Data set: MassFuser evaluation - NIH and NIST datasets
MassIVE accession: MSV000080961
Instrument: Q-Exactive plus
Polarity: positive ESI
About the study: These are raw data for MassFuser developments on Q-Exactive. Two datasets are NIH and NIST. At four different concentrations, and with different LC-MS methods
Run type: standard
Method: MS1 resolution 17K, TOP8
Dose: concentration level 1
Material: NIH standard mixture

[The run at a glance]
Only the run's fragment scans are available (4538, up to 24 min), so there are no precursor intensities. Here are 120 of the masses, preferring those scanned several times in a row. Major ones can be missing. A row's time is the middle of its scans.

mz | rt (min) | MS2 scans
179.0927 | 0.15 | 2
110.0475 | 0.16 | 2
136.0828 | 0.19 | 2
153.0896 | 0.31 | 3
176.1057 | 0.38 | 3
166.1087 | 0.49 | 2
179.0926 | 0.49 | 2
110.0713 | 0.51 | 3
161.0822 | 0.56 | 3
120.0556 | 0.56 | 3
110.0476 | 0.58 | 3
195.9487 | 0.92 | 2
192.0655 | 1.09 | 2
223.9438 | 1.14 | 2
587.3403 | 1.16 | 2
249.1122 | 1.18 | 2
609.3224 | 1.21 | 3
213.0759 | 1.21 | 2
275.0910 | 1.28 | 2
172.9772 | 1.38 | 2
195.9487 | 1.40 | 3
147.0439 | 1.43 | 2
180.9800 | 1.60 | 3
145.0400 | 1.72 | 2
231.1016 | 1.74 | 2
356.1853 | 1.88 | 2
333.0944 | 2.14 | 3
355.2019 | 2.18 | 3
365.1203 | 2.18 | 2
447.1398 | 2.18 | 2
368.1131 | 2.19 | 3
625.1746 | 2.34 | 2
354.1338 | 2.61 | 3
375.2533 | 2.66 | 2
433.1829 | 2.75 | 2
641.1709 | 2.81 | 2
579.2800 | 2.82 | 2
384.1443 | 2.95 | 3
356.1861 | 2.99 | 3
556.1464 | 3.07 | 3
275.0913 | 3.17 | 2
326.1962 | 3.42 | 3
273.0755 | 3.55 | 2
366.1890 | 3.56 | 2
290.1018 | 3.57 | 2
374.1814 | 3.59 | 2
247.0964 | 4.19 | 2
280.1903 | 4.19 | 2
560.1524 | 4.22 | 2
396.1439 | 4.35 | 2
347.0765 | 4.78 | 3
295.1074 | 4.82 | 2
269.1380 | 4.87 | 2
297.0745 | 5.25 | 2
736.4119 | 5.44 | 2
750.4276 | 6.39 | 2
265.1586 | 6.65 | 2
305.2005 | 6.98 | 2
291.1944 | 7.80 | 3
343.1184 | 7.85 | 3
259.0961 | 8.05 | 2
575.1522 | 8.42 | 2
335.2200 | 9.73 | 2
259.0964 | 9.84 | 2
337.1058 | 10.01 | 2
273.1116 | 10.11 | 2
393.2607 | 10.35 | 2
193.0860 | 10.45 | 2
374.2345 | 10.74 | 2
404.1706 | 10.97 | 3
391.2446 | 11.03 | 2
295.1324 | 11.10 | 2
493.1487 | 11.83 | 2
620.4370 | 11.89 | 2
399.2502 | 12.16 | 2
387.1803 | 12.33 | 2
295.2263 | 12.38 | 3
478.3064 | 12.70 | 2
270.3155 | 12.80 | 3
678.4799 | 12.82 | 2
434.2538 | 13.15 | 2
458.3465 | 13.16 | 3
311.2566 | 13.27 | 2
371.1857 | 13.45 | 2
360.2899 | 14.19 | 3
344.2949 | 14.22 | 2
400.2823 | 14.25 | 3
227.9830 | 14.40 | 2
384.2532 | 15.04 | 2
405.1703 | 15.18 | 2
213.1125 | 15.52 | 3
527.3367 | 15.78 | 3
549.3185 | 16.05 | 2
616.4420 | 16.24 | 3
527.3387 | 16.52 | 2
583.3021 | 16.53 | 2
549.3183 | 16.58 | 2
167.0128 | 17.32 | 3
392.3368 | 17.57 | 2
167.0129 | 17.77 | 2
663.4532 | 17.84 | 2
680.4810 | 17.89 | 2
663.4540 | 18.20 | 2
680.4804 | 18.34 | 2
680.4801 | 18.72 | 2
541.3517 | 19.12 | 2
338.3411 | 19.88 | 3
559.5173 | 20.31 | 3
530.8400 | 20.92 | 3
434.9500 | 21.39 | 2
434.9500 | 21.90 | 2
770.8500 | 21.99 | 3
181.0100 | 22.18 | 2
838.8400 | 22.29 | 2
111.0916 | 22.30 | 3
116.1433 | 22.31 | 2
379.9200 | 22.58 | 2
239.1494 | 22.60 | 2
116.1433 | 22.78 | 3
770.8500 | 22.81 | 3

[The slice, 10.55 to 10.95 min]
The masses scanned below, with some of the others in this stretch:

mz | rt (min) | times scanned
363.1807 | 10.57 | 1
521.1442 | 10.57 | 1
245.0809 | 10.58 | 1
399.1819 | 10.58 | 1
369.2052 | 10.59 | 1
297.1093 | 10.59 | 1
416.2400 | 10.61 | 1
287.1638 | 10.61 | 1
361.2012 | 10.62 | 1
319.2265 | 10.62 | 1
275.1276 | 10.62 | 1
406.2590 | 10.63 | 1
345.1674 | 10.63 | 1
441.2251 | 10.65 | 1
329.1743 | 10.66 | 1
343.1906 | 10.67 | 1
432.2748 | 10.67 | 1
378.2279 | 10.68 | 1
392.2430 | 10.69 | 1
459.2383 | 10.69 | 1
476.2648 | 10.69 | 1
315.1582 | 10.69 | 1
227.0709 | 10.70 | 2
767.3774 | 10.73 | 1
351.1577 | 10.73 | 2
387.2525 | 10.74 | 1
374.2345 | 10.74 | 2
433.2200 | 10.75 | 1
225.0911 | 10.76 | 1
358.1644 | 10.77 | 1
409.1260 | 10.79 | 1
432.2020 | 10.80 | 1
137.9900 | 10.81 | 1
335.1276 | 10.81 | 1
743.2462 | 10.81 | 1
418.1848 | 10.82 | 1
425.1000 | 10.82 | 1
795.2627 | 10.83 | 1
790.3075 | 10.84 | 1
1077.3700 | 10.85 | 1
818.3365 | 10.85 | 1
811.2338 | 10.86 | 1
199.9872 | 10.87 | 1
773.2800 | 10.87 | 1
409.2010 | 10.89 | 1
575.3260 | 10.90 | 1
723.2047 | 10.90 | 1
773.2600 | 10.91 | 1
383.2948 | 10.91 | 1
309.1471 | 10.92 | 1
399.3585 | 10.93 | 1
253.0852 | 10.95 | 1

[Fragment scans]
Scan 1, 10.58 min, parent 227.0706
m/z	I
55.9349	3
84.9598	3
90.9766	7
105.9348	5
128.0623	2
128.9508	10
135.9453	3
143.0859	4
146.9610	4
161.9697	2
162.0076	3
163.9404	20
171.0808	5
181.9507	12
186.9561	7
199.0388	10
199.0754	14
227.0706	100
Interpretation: Best ion formula, uncertain: C14H11O3+.

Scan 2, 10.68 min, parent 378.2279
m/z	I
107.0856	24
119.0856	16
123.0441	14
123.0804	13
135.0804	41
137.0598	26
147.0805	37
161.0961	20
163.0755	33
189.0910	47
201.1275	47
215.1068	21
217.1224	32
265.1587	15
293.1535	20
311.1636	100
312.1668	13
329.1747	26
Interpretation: Ion C21H32NO5+, likely [M+NH4]+ of C21H28O5; structure open. Estimated probability 0.98.
Ranked candidates for C21H28O5 [M+NH4]+:
0.08 COC1(CC(C)=CCCC(C)=CC2CC(C)=CC(=O)O2)C=C(C)C(=O)O1 (in silico)
0.04 COC1(CC(C)=CCCC(C)=CCC(O)c2ccoc2)C=C(C)C(=O)O1 (in silico)
0.88 not listed
Peak assignments:
329.1747 = C20H25O4+
311.1636 = C20H23O3+
293.1535 = C20H21O2+
265.1587 = C19H21O+
217.1224 = C14H17O2+ (loss of C7H15NO3)
215.1068 = C14H15O2+ (loss of C7H17NO3)
201.1275 = C14H17O+ (loss of C7H15NO4)
189.0910 = C12H13O2+ (loss of C9H19NO3)
163.0755 = C10H11O2+
161.0961 = C11H13O+
147.0805 = C10H11O+
137.0598 = C8H9O2+
135.0804 = C9H11O+
123.0804 = C8H11O+
123.0441 = C7H7O2+
119.0856 = C9H11+
107.0856 = C8H11+

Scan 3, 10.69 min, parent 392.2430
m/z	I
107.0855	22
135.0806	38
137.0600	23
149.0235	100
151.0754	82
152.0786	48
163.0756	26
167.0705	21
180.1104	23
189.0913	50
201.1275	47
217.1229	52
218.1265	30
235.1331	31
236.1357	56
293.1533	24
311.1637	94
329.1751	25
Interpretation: Ion C22H34NO5+, likely [M+NH4]+ of C22H30O5; structure open. Estimated probability 0.92.
Peak assignments:
329.1751 = C20H25O4+
311.1637 = C20H23O3+
293.1533 = C20H21O2+
235.1331 = C14H19O3+ (loss of C8H15NO2)
217.1229 = C14H17O2+ (loss of C8H17NO3)
201.1275 = C14H17O+ (loss of C8H17NO4)
189.0913 = C12H13O2+
167.0705 = C9H11O3+
163.0756 = C10H11O2+
151.0754 = C9H11O2+
149.0235 = C8H5O3+
137.0600 = C8H9O2+
135.0806 = C9H11O+
107.0855 = C8H11+

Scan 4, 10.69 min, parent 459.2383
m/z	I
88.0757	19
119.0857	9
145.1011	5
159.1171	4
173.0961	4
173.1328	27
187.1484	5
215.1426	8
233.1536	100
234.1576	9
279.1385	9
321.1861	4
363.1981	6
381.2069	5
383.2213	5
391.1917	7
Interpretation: Ion C26H35O7+, likely [M+H]+ of C26H34O7; structure open. Estimated probability 0.79.
Peak assignments:
391.1917 = C25H27O4+
383.2213 = C24H31O4+ (loss of C2H4O3)
381.2069 = C24H29O4+ (loss of C2H6O3)
321.1861 = C22H25O2+ (loss of C4H10O5)
279.1385 = C19H19O2+ (loss of C7H16O5)
233.1536 = C15H21O2+
215.1426 = C15H19O+
187.1484 = C14H19+
173.1328 = C13H17+
173.0961 = C12H13O+
145.1011 = C11H13+
119.0857 = C9H11+

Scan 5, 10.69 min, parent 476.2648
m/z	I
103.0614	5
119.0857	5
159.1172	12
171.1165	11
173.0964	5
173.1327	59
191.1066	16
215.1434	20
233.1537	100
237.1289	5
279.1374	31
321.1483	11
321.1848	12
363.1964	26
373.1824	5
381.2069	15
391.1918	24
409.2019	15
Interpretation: Comes out with scan 4, and together they fit one molecule, C26H34O7, as [M+H]+ there and [M+NH4]+ here. So this ion is probably C26H38NO7+.
Peak assignments:
409.2019 = C25H29O5+
391.1918 = C25H27O4+
381.2069 = C24H29O4+
363.1964 = C24H27O3+
233.1537 = C15H21O2+
215.1434 = C15H19O+
191.1066 = C12H15O2+
173.1327 = C13H17+
173.0964 = C12H13O+
171.1165 = C13H15+
159.1172 = C12H15+
119.0857 = C9H11+

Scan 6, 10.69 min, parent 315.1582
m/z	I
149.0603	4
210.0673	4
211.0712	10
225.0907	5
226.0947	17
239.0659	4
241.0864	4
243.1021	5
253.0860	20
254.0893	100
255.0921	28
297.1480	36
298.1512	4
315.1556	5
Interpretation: Likely calcium adduct ion: CaC13H27N2O4+. Estimated probability 0.66.

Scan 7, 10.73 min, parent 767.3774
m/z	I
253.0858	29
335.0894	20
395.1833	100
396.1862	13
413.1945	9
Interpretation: Best ion formula, uncertain: C44H56NaO10+. Estimated probability 0.66.
Peak assignments:
395.1833 = C22H28NaO5+
335.0894 = C18H16NaO5+
253.0858 = C16H13O3+

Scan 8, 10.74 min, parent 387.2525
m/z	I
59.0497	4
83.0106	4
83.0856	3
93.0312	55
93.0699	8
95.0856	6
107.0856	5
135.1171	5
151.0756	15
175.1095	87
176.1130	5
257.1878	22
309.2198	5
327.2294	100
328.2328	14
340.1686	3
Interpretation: Ion C22H36NaO4+, likely [M+Na]+ of C22H36O4; structure open. Estimated probability 0.85.
Peak assignments:
327.2294 = C20H32NaO2+ (loss of C2H4O2)
309.2198 = C20H30NaO+ (loss of C2H6O3)
257.1878 = C16H26NaO+ (loss of C6H10O3)
175.1095 = C10H16NaO+
151.0756 = C9H11O2+
135.1171 = C10H15+
107.0856 = C8H11+
95.0856 = C7H11+
93.0699 = C7H9+
93.0312 = C4H6NaO+
83.0106 = C2H4NaO2+

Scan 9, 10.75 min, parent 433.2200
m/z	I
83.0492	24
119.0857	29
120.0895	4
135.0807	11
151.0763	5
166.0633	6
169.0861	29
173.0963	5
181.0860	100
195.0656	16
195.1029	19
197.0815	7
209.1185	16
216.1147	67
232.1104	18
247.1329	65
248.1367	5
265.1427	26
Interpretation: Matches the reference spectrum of 3,4-dimethyl-2,5-bis(3,4,5-trimethoxyphenyl)oxolane. Formula C24H32O7, ion [M+H]+, structure c1c(C2OC(c3cc(OC)c(OC)c(OC)c3)C(C)C2C)cc(OC)c(OC)c1OC.
Peak assignments:
265.1427 = C15H21O4+ from *C1OC(c2cc(OC)c(OC)c(OC)c2)C(C)C1C
247.1329 = C15H19O3+ (loss of C9H14O4)
232.1104 = C14H16O3+•
216.1147 = C14H16O2+•
197.0815 = C10H13O4+
195.0656 = C10H11O4+
181.0860 = C10H13O3+
173.0963 = C12H13O+
169.0861 = C9H13O3+ from *c1cc(OC)c(OC)c(OC)c1
151.0763 = C9H11O2+

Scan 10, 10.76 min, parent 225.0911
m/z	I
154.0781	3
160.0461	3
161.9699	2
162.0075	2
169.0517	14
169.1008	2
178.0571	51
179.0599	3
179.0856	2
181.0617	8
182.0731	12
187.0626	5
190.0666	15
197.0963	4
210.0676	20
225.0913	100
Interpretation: Best ion formula, uncertain: C15H13O2+.

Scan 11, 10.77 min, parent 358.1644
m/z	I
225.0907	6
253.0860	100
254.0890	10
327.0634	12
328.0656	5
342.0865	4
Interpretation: Ion formula C20H24NO5+; adduct and structure open. Estimated probability 0.99.
Peak assignments:
253.0860 = C16H13O3+ (loss of C4H11NO2)
225.0907 = C15H13O2+ (loss of C5H11NO3)

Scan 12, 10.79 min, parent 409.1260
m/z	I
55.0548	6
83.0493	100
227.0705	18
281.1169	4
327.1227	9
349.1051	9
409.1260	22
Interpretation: Ion formula C21H22NaO7+; adduct and structure open. Estimated probability 1.00. Class: Coumarins and derivatives.
Peak assignments:
409.1260 = precursor
349.1051 = C19H18NaO5+ (loss of C2H4O2)
327.1227 = C19H19O5+ (loss of C2H3NaO2)
227.0705 = C14H11O3+ (loss of C7H11NaO4)
83.0493 = C5H7O+
55.0548 = C4H7+

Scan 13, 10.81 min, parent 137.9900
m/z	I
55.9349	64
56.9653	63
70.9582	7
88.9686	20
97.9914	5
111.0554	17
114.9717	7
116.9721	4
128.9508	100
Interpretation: Likely inorganic or metal-containing ion. Estimated probability 0.80.

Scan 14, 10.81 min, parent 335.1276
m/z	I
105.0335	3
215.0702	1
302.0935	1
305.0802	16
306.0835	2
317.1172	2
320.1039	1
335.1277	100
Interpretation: Isopongaflavone, C21H18O4, [M+H]+, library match (level 2). SMILES COc1cc2c(c3oc(-c4ccccc4)cc(=O)c13)C=CC(C)(C)O2 The spectrum does not separate it from pongaflavone (COc1c(-c2ccccc2)oc2c3c(ccc2c1=O)OC(C)(C)C=C3).
Peak assignments:
335.1277 = precursor
317.1172 = C21H17O3+ (loss of H2O)
305.0802 = C19H13O4+ (loss of C2H6)
215.0702 = C13H11O3+ (loss of C8H8O)
105.0335 = C7H5O+

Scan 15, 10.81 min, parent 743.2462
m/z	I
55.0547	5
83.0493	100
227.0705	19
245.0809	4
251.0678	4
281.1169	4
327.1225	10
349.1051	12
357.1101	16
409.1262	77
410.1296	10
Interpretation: Low-mass fragments fit 83.0493 C5H7O+, 55.0547 C4H7+. Tentative formulas, best first: C27H43N4O20+ 0.14.

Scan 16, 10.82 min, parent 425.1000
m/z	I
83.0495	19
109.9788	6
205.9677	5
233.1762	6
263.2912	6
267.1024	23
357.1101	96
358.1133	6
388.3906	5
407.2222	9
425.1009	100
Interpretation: [M+K]+ of C21H22O7; a weak lead is Isosamidin, CC(=O)OC1C(OC(=O)C=C(C)C)c2c(ccc3ccc(=O)oc23)OC1(C)C or something close to it. Estimated probability 0.51. Class: Coumarins and derivatives. This ion alone may not settle the call.
Peak assignments:
425.1009 = precursor
267.1024 = C17H15O3+ (loss of C4H7KO4)
83.0495 = C5H7O+

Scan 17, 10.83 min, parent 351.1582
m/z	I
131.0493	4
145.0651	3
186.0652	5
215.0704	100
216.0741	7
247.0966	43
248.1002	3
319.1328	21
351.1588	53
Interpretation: Ion formula C22H23O4+; adduct and structure open. Estimated probability 0.99.
Peak assignments:
351.1588 = precursor
319.1328 = C21H19O3+ (loss of CH4O)
247.0966 = C14H15O4+ (loss of C8H8)
215.0704 = C13H11O3+ (loss of C9H12O)
131.0493 = C9H7O+

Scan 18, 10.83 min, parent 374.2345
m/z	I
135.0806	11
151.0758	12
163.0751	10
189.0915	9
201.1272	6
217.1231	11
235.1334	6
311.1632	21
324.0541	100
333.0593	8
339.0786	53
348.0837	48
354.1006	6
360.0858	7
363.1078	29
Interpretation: Best ion formula, uncertain: C22H32NO4+. This scan alone may not settle the call. Much of the strong signal is not assigned to this ion.

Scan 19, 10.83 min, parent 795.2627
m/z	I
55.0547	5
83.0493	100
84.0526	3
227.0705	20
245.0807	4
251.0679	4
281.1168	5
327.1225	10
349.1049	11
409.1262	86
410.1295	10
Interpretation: Elutes with scan 16, and together they fit one molecule, C21H22O7, as [M+K]+ there and [2M+Na]+ here. That would make the ion C42H44NaO14+.
Peak assignments:
409.1262 = C21H22NaO7+
349.1049 = C19H18NaO5+
327.1225 = C19H19O5+
281.1168 = C18H17O3+
251.0679 = C14H12NaO3+
245.0807 = C14H13O4+
227.0705 = C14H11O3+
83.0493 = C5H7O+
55.0547 = C4H7+

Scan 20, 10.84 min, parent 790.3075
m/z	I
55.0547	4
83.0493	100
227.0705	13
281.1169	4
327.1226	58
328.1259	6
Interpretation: Likely CC=C(C)C(=O)OC1c2c(ccc3ccc(=O)oc23)OC(C)(C)C1OC(C)=O or a close isomer (C21H22O7, [2M+NH4]+). This ion alone may not settle the call. Estimated probability 0.71.
Peak assignments:
327.1226 = C19H19O5+
227.0705 = C14H11O3+
83.0493 = C5H7O+
55.0547 = C4H7+

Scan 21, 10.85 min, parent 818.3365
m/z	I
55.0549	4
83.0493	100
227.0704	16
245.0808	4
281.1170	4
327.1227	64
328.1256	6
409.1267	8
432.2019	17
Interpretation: Ion C44H52NO14+, likely [2M+NH4]+ of C22H24O7; structure open. This ion alone may not settle the call. Estimated probability 0.89.
Peak assignments:
432.2019 = C23H30NO7+
409.1267 = C23H21O7+
327.1227 = C19H19O5+
281.1170 = C18H17O3+
227.0704 = C14H11O3+
83.0493 = C5H7O+
55.0549 = C4H7+

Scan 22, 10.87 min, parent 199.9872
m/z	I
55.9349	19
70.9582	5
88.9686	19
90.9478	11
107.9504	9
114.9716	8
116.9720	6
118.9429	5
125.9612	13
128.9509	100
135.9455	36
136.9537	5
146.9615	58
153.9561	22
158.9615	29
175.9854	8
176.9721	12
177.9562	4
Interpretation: Likely inorganic or metal-containing ion. Estimated probability 0.80.

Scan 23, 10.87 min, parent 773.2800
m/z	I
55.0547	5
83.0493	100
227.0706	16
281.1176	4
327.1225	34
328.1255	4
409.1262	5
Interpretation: Elutes with scan 20, and the two masses fit one molecule, C21H22O7, as [2M+NH4]+ there and [2M+H]+ here. That would make the ion C42H45O14+.
Peak assignments:
327.1225 = C19H19O5+
227.0706 = C14H11O3+
83.0493 = C5H7O+
55.0547 = C4H7+

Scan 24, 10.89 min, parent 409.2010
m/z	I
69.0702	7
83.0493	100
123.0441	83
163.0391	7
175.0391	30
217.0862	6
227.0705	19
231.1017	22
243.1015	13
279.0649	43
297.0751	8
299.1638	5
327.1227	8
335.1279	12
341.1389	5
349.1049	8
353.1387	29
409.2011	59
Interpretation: [M+H]+ of C25H28O5, probably CC(C)=CCc1cc2c(c(CC=C(C)C)c1O)OCC(c1ccc(O)cc1O)C2=O. Estimated probability 0.74.
Ranked candidates for C25H28O5 [M+H]+:
0.74 CC(C)=CCc1cc2c(c(CC=C(C)C)c1O)OCC(c1ccc(O)cc1O)C2=O
0.26 not listed
Peak assignments:
409.2011 = precursor
353.1387 = C21H21O5+ (loss of C4H8)
341.1389 = C20H21O5+ (loss of C5H8)
335.1279 = C21H19O4+ (loss of C4H10O)
327.1227 = C19H19O5+ (loss of C6H10)
299.1638 = C19H23O3+ from *C1COc2c(cc(CC=C(C)C)c(O)c2CC=C(C)C)C1=O
297.0751 = C17H13O5+ (loss of C8H16)
279.0649 = C17H11O4+ (loss of C8H18O)
243.1015 = C15H15O3+ (loss of C10H14O2)
231.1017 = C14H15O3+ (loss of C11H14O2)
227.0705 = C14H11O3+ (loss of C11H18O2)
217.0862 = C13H13O3+ (loss of C12H16O2)
175.0391 = C10H7O3+
163.0391 = C9H7O3+
123.0441 = C7H7O2+
83.0493 = C5H7O+
69.0702 = C5H9+ from *CC=C(C)C

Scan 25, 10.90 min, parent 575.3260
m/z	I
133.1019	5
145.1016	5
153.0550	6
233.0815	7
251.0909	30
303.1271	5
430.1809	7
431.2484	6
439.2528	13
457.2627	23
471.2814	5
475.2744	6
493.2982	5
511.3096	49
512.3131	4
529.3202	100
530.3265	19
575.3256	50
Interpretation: Mass differences fit CH2O2 to 529.3202, CH2O2 + H2O to 511.3096. Low-mass fragments fit 153.0550 C8H9O3+, 133.1019 C10H13+. Tentative formulas, best first: C30H47N4O5S+ 0.13.

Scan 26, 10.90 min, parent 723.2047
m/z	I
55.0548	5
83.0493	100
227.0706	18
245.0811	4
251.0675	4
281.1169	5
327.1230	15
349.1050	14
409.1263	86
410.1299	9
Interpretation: Low-mass fragments fit 83.0493 C5H7O+. Tentative formulas, best first: C38H36NaO13+ 0.49.

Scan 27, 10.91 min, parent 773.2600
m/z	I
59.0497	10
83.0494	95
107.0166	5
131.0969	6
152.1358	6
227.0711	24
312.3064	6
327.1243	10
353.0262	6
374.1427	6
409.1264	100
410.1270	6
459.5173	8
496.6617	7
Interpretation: Low-mass fragments fit 83.0494 C5H7O+, 59.0497 C3H7O+.

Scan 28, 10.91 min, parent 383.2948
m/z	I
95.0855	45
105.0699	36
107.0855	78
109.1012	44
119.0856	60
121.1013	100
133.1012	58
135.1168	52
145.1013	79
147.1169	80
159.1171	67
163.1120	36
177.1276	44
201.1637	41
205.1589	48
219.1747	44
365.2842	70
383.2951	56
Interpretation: Ion formula C26H39O2+; adduct and structure open. Estimated probability 0.96.
Peak assignments:
383.2951 = precursor
365.2842 = C26H37O+ (loss of H2O)
219.1747 = C15H23O+ (loss of C11H16O)
205.1589 = C14H21O+ (loss of C12H18O)
201.1637 = C15H21+ (loss of C11H18O2)
177.1276 = C12H17O+
163.1120 = C11H15O+
159.1171 = C12H15+
147.1169 = C11H15+
145.1013 = C11H13+
135.1168 = C10H15+
133.1012 = C10H13+
121.1013 = C9H13+
119.0856 = C9H11+
109.1012 = C8H13+
107.0855 = C8H11+
105.0699 = C8H9+
95.0855 = C7H11+

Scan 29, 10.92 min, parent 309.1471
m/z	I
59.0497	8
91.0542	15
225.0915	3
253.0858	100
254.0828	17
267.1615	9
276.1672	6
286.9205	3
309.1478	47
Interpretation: Best ion formula, uncertain: C20H21O3+. Estimated probability 0.87.
Peak assignments:
309.1478 = precursor
253.0858 = C16H13O3+ (loss of C4H8)
91.0542 = C7H7+
59.0497 = C3H7O+

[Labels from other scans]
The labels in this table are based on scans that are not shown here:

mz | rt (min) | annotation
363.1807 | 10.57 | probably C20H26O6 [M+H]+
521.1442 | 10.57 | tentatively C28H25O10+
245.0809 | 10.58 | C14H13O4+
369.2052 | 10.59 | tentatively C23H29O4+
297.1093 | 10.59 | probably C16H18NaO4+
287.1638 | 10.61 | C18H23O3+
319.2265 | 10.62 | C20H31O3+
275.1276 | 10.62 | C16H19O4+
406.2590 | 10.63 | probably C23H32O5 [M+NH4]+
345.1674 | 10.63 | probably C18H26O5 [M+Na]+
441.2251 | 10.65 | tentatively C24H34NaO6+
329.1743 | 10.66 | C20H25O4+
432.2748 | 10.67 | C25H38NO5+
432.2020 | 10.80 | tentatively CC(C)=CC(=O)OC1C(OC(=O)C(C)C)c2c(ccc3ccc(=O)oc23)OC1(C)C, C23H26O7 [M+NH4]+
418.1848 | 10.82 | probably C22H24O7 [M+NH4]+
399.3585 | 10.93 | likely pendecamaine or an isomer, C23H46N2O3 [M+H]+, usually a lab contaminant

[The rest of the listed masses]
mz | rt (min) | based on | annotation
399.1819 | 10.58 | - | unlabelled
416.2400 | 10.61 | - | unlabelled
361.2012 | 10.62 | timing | probably [M+H]+ of the molecule that gives 378.2279 (C21H28O5)
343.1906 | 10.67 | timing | probably [M+H-H2O]+ of the molecule that gives 378.2279 (C21H28O5)
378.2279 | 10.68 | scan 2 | probably C21H28O5 [M+NH4]+
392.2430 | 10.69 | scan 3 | probably C22H30O5 [M+NH4]+
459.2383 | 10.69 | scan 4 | probably C26H34O7 [M+H]+
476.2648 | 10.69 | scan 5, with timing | probably [M+NH4]+ of the molecule that gives 459.2383 (C26H34O7)
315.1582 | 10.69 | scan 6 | probably a calcium adduct ion
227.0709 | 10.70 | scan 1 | tentatively C14H11O3+
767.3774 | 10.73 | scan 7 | tentatively C44H56NaO10+
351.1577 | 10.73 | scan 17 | C22H23O4+
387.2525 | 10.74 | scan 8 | probably C22H36O4 [M+Na]+
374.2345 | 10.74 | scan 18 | tentatively C22H32NO4+ (the spectrum may be mixed)
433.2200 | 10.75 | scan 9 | putatively 3,4-dimethyl-2,5-bis(3,4,5-trimethoxyphenyl)oxolane, C24H32O7 [M+H]+
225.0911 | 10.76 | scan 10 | tentatively C15H13O2+
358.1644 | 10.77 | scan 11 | C20H24NO5+
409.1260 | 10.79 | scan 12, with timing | probably [M+Na]+ of the molecule that gives 790.3075 (C21H22O7)
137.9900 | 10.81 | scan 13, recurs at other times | probably an inorganic or metal-containing ion (perhaps background, or a peak's tail)
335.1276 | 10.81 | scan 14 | putatively Isopongaflavone or an isomer, C21H18O4 [M+H]+
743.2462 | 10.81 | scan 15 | unlabelled
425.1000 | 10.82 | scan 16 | tentatively Isosamidin or an isomer, C21H22O7 [M+K]+
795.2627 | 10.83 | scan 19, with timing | probably [2M+Na]+ of the molecule that gives 790.3075 (C21H22O7)
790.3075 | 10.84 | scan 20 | likely CC=C(C)C(=O)OC1c2c(ccc3ccc(=O)oc23)OC(C)(C)C1OC(C)=O or an isomer, C21H22O7 [2M+NH4]+
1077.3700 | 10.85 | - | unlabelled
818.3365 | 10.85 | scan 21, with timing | probably [2M+NH4]+ of the molecule that gives 418.1848 (C22H24O7)
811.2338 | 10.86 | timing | probably [2M+K]+ of the molecule that gives 790.3075 (C21H22O7)
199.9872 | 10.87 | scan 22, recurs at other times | probably an inorganic or metal-containing ion (perhaps background, or a peak's tail)
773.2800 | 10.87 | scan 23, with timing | probably [2M+H]+ of the molecule that gives 790.3075 (C21H22O7)
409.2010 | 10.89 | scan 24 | likely CC(C)=CCc1cc2c(c(CC=C(C)C)c1O)OCC(c1ccc(O)cc1O)C2=O, C25H28O5 [M+H]+
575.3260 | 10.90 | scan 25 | unlabelled
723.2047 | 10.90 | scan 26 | unlabelled
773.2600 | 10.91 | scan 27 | unlabelled
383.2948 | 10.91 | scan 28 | C26H39O2+
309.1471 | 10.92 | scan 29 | tentatively C20H21O3+
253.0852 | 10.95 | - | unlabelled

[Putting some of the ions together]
- At 10.68 min, 3 masses probably come from one molecule, C21H28O5: 378.2279 [M+NH4]+, 361.2012 [M+H]+ and 343.1906 [M+H-H2O]+.
- At 10.69 min, 2 masses probably come from one molecule, C26H34O7: 459.2383 [M+H]+ and 476.2648 [M+NH4]+.
- At 10.82 min, 2 masses probably come from one molecule, C22H24O7: 418.1848 [M+NH4]+ and 818.3365 [2M+NH4]+.
- At 10.84 min, 5 masses probably come from one molecule, likely CC=C(C)C(=O)OC1c2c(ccc3ccc(=O)oc23)OC(C)(C)C1OC(C)=O or an isomer (C21H22O7): 790.3075 [2M+NH4]+, 409.1260 [M+Na]+, 773.2800 [2M+H]+, 795.2627 [2M+Na]+ and 811.2338 [2M+K]+.